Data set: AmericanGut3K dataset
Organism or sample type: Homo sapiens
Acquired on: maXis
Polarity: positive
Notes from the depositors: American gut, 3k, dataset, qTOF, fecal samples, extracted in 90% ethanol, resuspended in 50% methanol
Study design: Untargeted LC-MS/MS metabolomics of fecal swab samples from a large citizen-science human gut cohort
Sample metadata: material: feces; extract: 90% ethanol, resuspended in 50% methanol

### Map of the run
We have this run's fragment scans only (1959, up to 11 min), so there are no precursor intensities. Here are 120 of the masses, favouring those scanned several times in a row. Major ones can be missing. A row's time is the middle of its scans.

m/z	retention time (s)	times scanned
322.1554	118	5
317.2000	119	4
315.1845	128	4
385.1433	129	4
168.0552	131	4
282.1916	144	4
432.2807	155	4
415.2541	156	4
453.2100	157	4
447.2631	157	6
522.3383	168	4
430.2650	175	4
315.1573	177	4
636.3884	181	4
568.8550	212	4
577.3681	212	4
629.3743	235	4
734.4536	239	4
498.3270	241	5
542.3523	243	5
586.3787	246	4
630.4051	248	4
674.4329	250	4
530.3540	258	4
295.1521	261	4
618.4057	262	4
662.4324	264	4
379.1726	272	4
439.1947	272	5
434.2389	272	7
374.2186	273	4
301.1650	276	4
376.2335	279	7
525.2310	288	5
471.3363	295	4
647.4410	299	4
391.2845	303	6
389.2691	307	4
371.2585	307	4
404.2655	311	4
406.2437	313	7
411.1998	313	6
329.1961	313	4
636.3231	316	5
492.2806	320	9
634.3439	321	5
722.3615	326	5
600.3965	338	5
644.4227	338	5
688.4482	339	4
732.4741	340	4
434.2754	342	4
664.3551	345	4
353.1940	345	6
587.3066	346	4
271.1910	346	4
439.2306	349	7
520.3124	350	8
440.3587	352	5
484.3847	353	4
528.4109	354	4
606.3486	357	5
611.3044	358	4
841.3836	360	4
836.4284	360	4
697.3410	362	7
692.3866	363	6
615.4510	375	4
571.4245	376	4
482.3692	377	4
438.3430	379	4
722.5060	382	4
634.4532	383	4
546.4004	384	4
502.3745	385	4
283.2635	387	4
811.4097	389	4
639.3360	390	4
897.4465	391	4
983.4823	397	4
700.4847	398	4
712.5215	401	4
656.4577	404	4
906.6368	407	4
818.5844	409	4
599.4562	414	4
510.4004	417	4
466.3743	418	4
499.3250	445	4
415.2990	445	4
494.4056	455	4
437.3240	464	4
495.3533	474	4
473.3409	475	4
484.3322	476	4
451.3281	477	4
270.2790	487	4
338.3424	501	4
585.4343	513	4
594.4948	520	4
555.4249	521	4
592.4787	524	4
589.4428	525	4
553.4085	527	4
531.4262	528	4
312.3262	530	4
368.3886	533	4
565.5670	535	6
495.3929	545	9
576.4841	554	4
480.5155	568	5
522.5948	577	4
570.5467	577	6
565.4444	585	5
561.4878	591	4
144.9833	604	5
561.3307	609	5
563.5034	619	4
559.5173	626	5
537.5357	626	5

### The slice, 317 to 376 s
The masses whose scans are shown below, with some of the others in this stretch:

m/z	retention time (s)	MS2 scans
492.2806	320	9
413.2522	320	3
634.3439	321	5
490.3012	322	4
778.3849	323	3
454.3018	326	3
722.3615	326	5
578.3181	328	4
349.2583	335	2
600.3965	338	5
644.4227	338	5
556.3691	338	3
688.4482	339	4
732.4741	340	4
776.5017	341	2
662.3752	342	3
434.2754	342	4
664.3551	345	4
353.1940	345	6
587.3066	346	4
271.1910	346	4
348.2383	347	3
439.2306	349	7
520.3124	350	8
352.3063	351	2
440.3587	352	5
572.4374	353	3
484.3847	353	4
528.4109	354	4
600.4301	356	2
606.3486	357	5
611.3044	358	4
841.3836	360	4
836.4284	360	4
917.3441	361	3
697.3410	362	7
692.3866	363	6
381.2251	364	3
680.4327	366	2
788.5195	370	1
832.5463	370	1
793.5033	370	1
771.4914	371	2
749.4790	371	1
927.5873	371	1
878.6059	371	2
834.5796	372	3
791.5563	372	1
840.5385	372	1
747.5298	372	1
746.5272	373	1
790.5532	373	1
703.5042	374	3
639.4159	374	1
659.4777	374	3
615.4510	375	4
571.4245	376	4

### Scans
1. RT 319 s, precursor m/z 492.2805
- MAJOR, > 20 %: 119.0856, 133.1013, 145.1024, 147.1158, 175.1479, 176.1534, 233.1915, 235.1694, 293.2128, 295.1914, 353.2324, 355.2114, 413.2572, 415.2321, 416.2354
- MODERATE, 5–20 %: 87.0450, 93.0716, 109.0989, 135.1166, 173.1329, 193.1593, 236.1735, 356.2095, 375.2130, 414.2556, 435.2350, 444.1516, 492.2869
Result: Tentative composition C23H42NO10+.
Fragment ions:
  119.0856 = C9H11+
  135.1166 = C10H15+
  147.1158 = C11H15+
  173.1329 = C13H17+
  175.1479 = C13H19+
  193.1593 = C13H21O+
  235.1694 = C15H23O2+
  293.2128 = C21H27N+•
  295.1914 = C17H27O4+
  353.2324 = C20H33O5+
  355.2114 = C19H31O6+
  415.2321 = C21H35O8+ loss of C2H7NO2

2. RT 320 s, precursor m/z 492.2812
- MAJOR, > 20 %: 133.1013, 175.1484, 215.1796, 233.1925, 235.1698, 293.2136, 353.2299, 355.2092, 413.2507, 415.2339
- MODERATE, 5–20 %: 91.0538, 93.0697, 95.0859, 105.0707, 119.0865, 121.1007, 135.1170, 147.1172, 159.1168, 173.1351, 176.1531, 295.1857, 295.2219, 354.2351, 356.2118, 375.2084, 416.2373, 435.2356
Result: Ion formula C23H42NO10+; adduct and structure open. This scan alone may not settle the call.
Fragment ions:
  91.0538 = C7H7+
  93.0697 = C7H9+
  95.0859 = C7H11+
  105.0707 = C8H9+
  121.1007 = C9H13+
  135.1170 = C10H15+
  147.1172 = C11H15+
  159.1168 = C12H15+
  175.1484 = C13H19+
  215.1796 = C16H23+
  235.1698 = C15H23O2+
  293.2136 = C21H27N+•
  353.2299 = C20H33O5+
  355.2092 = C19H31O6+
  413.2507 = C22H37O7+ loss of CH5NO3
  415.2339 = C21H35O8+ loss of C2H7NO2

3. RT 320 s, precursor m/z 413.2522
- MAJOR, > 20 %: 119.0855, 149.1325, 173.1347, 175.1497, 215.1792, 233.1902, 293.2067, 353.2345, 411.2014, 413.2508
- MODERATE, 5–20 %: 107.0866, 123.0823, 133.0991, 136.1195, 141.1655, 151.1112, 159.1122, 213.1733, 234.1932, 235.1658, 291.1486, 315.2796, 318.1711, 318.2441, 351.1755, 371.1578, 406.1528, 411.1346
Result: Tentative composition C22H37O7+. Some main peaks are unassigned, so the spectrum may be mixed.

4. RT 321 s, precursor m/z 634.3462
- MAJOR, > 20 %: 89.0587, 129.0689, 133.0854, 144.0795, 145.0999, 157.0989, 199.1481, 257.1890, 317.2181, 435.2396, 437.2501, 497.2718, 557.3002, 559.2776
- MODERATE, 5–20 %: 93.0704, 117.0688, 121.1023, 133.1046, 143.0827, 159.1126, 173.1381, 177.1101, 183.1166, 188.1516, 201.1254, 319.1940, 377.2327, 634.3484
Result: Tentative composition C30H52NO13+. Another ion of the same compound would help confirm this.
Fragment ions:
  89.0587 = C4H9O2+
  93.0704 = C7H9+
  117.0688 = C9H9+
  129.0689 = C10H9+
  144.0795 = C10H10N+
  145.0999 = C11H13+
  183.1166 = C14H15+
  199.1481 = C15H19+
  257.1890 = C18H25O+
  319.1940 = C22H25NO+•
  377.2327 = C22H33O5+
  437.2501 = C24H37O7+
  497.2718 = C26H41O9+
  634.3484 = C30H52NO13+ precursor

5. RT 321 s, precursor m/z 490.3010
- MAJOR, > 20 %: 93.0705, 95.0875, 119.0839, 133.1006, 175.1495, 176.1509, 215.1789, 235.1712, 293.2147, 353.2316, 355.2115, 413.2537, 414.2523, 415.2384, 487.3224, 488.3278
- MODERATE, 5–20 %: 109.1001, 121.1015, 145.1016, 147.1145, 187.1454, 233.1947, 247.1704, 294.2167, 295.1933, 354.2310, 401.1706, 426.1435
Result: Tentative composition C24H44NO9+. This scan alone may not settle the call.

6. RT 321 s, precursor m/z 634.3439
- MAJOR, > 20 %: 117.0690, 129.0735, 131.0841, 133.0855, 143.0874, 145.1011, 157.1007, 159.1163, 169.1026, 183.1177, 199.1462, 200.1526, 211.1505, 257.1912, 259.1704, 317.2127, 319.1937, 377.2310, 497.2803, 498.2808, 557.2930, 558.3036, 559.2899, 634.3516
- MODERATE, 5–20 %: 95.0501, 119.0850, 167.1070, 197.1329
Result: Tentative composition C30H52NO13+. Another ion of the same compound would help confirm this.
Fragment ions:
  117.0690 = C9H9+
  119.0850 = C9H11+
  145.1011 = C11H13+
  157.1007 = C12H13+
  159.1163 = C12H15+
  167.1070 = C10H15O2+
  197.1329 = C15H17+
  317.2127 = C23H27N+•
  319.1937 = C22H25NO+•
  377.2310 = C22H33O5+
  557.2930 = C28H45O11+ loss of C2H7NO2
  558.3036 = C28H46O11+•

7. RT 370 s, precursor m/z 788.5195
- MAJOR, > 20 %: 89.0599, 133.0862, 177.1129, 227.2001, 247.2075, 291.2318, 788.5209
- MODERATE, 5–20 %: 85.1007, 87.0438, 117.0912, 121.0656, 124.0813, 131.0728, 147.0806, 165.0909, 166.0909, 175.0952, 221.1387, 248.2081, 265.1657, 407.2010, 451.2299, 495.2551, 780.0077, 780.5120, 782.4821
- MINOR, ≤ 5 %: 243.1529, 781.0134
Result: Fragments with one fitting formula: 121.0656 C8H9O+, 117.0912 C6H13O2+, 89.0599 C4H9O2+, 87.0438 C4H7O2+, 85.1007 C6H13+.

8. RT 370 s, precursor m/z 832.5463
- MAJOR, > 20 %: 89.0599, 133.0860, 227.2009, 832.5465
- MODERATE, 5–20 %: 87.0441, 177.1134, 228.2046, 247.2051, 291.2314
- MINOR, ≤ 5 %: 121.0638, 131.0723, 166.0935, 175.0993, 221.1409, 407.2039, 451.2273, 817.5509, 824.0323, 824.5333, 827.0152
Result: Fragments with one fitting formula: 89.0599 C4H9O2+, 87.0441 C4H7O2+.

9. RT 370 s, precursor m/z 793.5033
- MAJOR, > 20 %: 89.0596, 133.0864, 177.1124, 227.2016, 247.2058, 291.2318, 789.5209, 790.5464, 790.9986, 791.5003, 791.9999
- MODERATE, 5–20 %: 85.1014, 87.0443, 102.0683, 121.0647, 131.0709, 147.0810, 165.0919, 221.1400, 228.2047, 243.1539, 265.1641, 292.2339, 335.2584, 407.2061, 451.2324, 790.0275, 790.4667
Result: Fragments with one fitting formula: 131.0709 C6H11O3+, 89.0596 C4H9O2+, 87.0443 C4H7O2+, 85.1014 C6H13+.

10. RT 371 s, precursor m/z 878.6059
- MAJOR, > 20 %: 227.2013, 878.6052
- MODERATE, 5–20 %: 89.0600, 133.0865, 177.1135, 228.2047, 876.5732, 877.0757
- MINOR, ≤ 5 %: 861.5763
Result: Likely CCCCCCCCCCCC(=O)OCCOCCOCCOCCOCCOCCOCCOCCOCCOCCOCCOCCOCCOCCOCCO or a close isomer (C42H84O17, [M+NH4]+).
Fragment ions:
  89.0600 = C4H9O2+
  227.2013 = C14H27O2+
  878.6052 = C42H88NO17+ precursor

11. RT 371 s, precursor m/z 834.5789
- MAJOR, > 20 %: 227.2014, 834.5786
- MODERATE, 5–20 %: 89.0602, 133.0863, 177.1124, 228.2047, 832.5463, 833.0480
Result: Likely CCCCCCCCCCCC(=O)OCCOCCOCCOCCOCCOCCOCCOCCOCCOCCOCCOCCOCCOCCO or a close isomer (C40H80O16, [M+NH4]+).
Fragment ions:
  89.0602 = C4H9O2+
  227.2014 = C14H27O2+
  834.5786 = C40H84NO16+ precursor

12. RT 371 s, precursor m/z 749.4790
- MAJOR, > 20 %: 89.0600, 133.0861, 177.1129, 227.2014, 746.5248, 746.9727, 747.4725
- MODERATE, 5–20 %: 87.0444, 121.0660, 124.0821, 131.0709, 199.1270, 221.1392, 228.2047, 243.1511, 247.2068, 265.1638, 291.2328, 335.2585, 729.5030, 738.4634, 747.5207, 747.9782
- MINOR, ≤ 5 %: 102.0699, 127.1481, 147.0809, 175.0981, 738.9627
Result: Fragments with one fitting formula: 131.0709 C6H11O3+, 89.0600 C4H9O2+, 87.0444 C4H7O2+.

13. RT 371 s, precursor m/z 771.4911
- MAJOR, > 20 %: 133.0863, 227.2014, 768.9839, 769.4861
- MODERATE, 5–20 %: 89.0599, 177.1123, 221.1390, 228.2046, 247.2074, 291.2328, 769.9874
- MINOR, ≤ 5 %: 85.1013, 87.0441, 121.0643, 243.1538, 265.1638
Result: Fragments with one fitting formula: 89.0599 C4H9O2+.

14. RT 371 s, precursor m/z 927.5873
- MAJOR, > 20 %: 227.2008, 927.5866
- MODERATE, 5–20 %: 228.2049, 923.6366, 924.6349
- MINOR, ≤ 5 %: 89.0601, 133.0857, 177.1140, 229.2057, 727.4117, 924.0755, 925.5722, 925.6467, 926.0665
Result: Tentative composition C44H88NaO18+. This scan alone may not settle the call.

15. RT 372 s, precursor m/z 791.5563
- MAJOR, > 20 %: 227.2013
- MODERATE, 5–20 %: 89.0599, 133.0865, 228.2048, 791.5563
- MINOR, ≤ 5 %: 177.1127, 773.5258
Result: Tentatively CCCCCCCCCCCC(=O)OCCOCCOCCOCCOCCOCCOCCOCCOCCOCCOCCOCCOCCO or a related isomer (C38H76O15, [M+NH4]+). What was isolated is the M+1 isotope of that ion.

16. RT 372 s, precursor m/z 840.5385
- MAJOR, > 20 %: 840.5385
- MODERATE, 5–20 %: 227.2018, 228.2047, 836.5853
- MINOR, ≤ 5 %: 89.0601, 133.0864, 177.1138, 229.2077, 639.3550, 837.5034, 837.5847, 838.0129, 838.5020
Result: Fragments with one fitting formula: 89.0601 C4H9O2+.

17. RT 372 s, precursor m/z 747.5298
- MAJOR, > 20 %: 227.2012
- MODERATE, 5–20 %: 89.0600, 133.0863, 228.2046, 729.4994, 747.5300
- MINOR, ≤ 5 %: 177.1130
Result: C36H76NO14+; most likely C36H72O14 as [M+NH4]+. No structure assigned. What was isolated is the M+1 isotope of that ion.

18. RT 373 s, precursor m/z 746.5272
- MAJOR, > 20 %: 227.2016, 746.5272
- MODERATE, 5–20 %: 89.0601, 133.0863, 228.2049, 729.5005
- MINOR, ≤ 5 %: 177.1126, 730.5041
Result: Tentative composition C36H76NO14+. This scan alone may not settle the call.

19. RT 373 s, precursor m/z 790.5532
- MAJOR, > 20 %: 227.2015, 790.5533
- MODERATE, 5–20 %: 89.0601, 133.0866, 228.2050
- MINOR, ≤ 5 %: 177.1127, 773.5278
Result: Likely CCCCCCCCCCCC(=O)OCCOCCOCCOCCOCCOCCOCCOCCOCCOCCOCCOCCOCCO or a close isomer (C38H76O15, [M+NH4]+). Class: Fatty Acyls.
Fragment ions:
  89.0601 = C4H9O2+
  227.2015 = C14H27O2+
  773.5278 = C38H77O15+ loss of NH3
  790.5533 = C38H80NO15+ precursor

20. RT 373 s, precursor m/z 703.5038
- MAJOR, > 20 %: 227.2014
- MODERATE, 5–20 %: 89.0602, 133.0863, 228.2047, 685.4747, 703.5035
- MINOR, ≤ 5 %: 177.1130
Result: C34H72NO13+; most likely C34H68O13 as [M+NH4]+. No structure assigned. What was isolated is the M+1 isotope of that ion.

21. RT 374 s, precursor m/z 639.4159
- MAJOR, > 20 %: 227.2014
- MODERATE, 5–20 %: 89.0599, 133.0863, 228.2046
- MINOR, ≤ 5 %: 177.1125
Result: Fragments with one fitting formula: 89.0599 C4H9O2+.

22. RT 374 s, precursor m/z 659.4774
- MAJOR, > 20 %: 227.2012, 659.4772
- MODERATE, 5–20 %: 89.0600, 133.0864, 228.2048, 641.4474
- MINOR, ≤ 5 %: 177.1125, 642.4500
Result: Fragments with one fitting formula: 89.0600 C4H9O2+.

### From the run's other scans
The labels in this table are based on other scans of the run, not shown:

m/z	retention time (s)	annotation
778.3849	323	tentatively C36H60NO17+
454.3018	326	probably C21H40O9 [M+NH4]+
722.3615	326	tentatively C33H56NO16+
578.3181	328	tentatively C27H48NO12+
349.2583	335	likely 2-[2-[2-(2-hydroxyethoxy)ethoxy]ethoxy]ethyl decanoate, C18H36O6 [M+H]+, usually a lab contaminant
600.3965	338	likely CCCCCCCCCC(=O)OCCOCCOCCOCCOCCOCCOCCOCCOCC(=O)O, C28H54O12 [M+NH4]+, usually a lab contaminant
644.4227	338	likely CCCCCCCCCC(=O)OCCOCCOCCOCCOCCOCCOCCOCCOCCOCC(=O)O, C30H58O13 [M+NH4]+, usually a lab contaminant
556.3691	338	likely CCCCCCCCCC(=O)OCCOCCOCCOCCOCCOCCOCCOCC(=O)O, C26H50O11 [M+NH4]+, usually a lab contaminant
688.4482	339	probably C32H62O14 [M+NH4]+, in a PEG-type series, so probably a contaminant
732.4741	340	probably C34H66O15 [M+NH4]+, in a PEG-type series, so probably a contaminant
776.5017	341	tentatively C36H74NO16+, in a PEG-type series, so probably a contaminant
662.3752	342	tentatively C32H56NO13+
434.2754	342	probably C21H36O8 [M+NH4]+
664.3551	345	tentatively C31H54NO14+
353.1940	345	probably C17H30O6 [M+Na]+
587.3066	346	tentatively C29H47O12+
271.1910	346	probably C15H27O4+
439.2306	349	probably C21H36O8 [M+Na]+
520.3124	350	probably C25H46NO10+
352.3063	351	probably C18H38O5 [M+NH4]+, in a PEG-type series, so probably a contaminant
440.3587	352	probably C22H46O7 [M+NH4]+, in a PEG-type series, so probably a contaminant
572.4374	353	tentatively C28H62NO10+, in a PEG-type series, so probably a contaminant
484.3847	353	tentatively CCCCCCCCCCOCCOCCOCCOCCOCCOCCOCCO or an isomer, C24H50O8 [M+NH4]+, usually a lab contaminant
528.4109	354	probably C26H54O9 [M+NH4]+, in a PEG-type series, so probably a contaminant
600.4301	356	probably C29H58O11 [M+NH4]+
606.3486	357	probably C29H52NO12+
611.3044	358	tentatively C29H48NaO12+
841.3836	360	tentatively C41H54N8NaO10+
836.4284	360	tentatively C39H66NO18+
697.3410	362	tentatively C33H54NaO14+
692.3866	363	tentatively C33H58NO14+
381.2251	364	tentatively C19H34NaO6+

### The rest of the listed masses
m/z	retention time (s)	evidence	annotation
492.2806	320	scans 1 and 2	tentatively C23H42NO10+
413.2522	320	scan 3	tentatively C22H37O7+ (the spectrum may be mixed)
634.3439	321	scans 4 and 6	tentatively C30H52NO13+
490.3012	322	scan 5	tentatively C24H44NO9+
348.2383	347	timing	probably [M+NH4]+ of the molecule that gives 353.1940 (C17H30O6)
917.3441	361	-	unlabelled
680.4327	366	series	probably an ethoxylated polymer, one of a series with steps of C2H4O
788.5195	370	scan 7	unlabelled
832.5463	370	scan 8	unlabelled
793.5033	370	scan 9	unlabelled
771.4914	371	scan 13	unlabelled
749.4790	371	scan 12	unlabelled
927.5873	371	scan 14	tentatively C44H88NaO18+
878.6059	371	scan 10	likely CCCCCCCCCCCC(=O)OCCOCCOCCOCCOCCOCCOCCOCCOCCOCCOCCOCCOCCOCCOCCO or an isomer, C42H84O17 [M+NH4]+, usually a lab contaminant
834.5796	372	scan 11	likely CCCCCCCCCCCC(=O)OCCOCCOCCOCCOCCOCCOCCOCCOCCOCCOCCOCCOCCOCCO or an isomer, C40H80O16 [M+NH4]+, usually a lab contaminant
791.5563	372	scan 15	perhaps an isotope peak of C38H80NO15+, in a PEG-type series, so probably a contaminant
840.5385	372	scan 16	unlabelled
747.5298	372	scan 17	perhaps an isotope peak of C36H76NO14+, in a PEG-type series, so probably a contaminant
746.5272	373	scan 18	tentatively C36H76NO14+
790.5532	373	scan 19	likely CCCCCCCCCCCC(=O)OCCOCCOCCOCCOCCOCCOCCOCCOCCOCCOCCOCCOCCO or an isomer, C38H76O15 [M+NH4]+, usually a lab contaminant
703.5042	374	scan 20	perhaps an isotope peak of C34H72NO13+, in a PEG-type series, so probably a contaminant
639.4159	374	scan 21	unlabelled
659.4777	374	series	probably an ethoxylated polymer, one of a series with steps of C2H4O
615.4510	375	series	probably an ethoxylated polymer, one of a series with steps of C2H4O
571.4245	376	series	probably an ethoxylated polymer, one of a series with steps of C2H4O

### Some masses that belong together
- At 345 s, 2 masses probably come from one molecule, C17H30O6: 353.1940 [M+Na]+ and 348.2383 [M+NH4]+.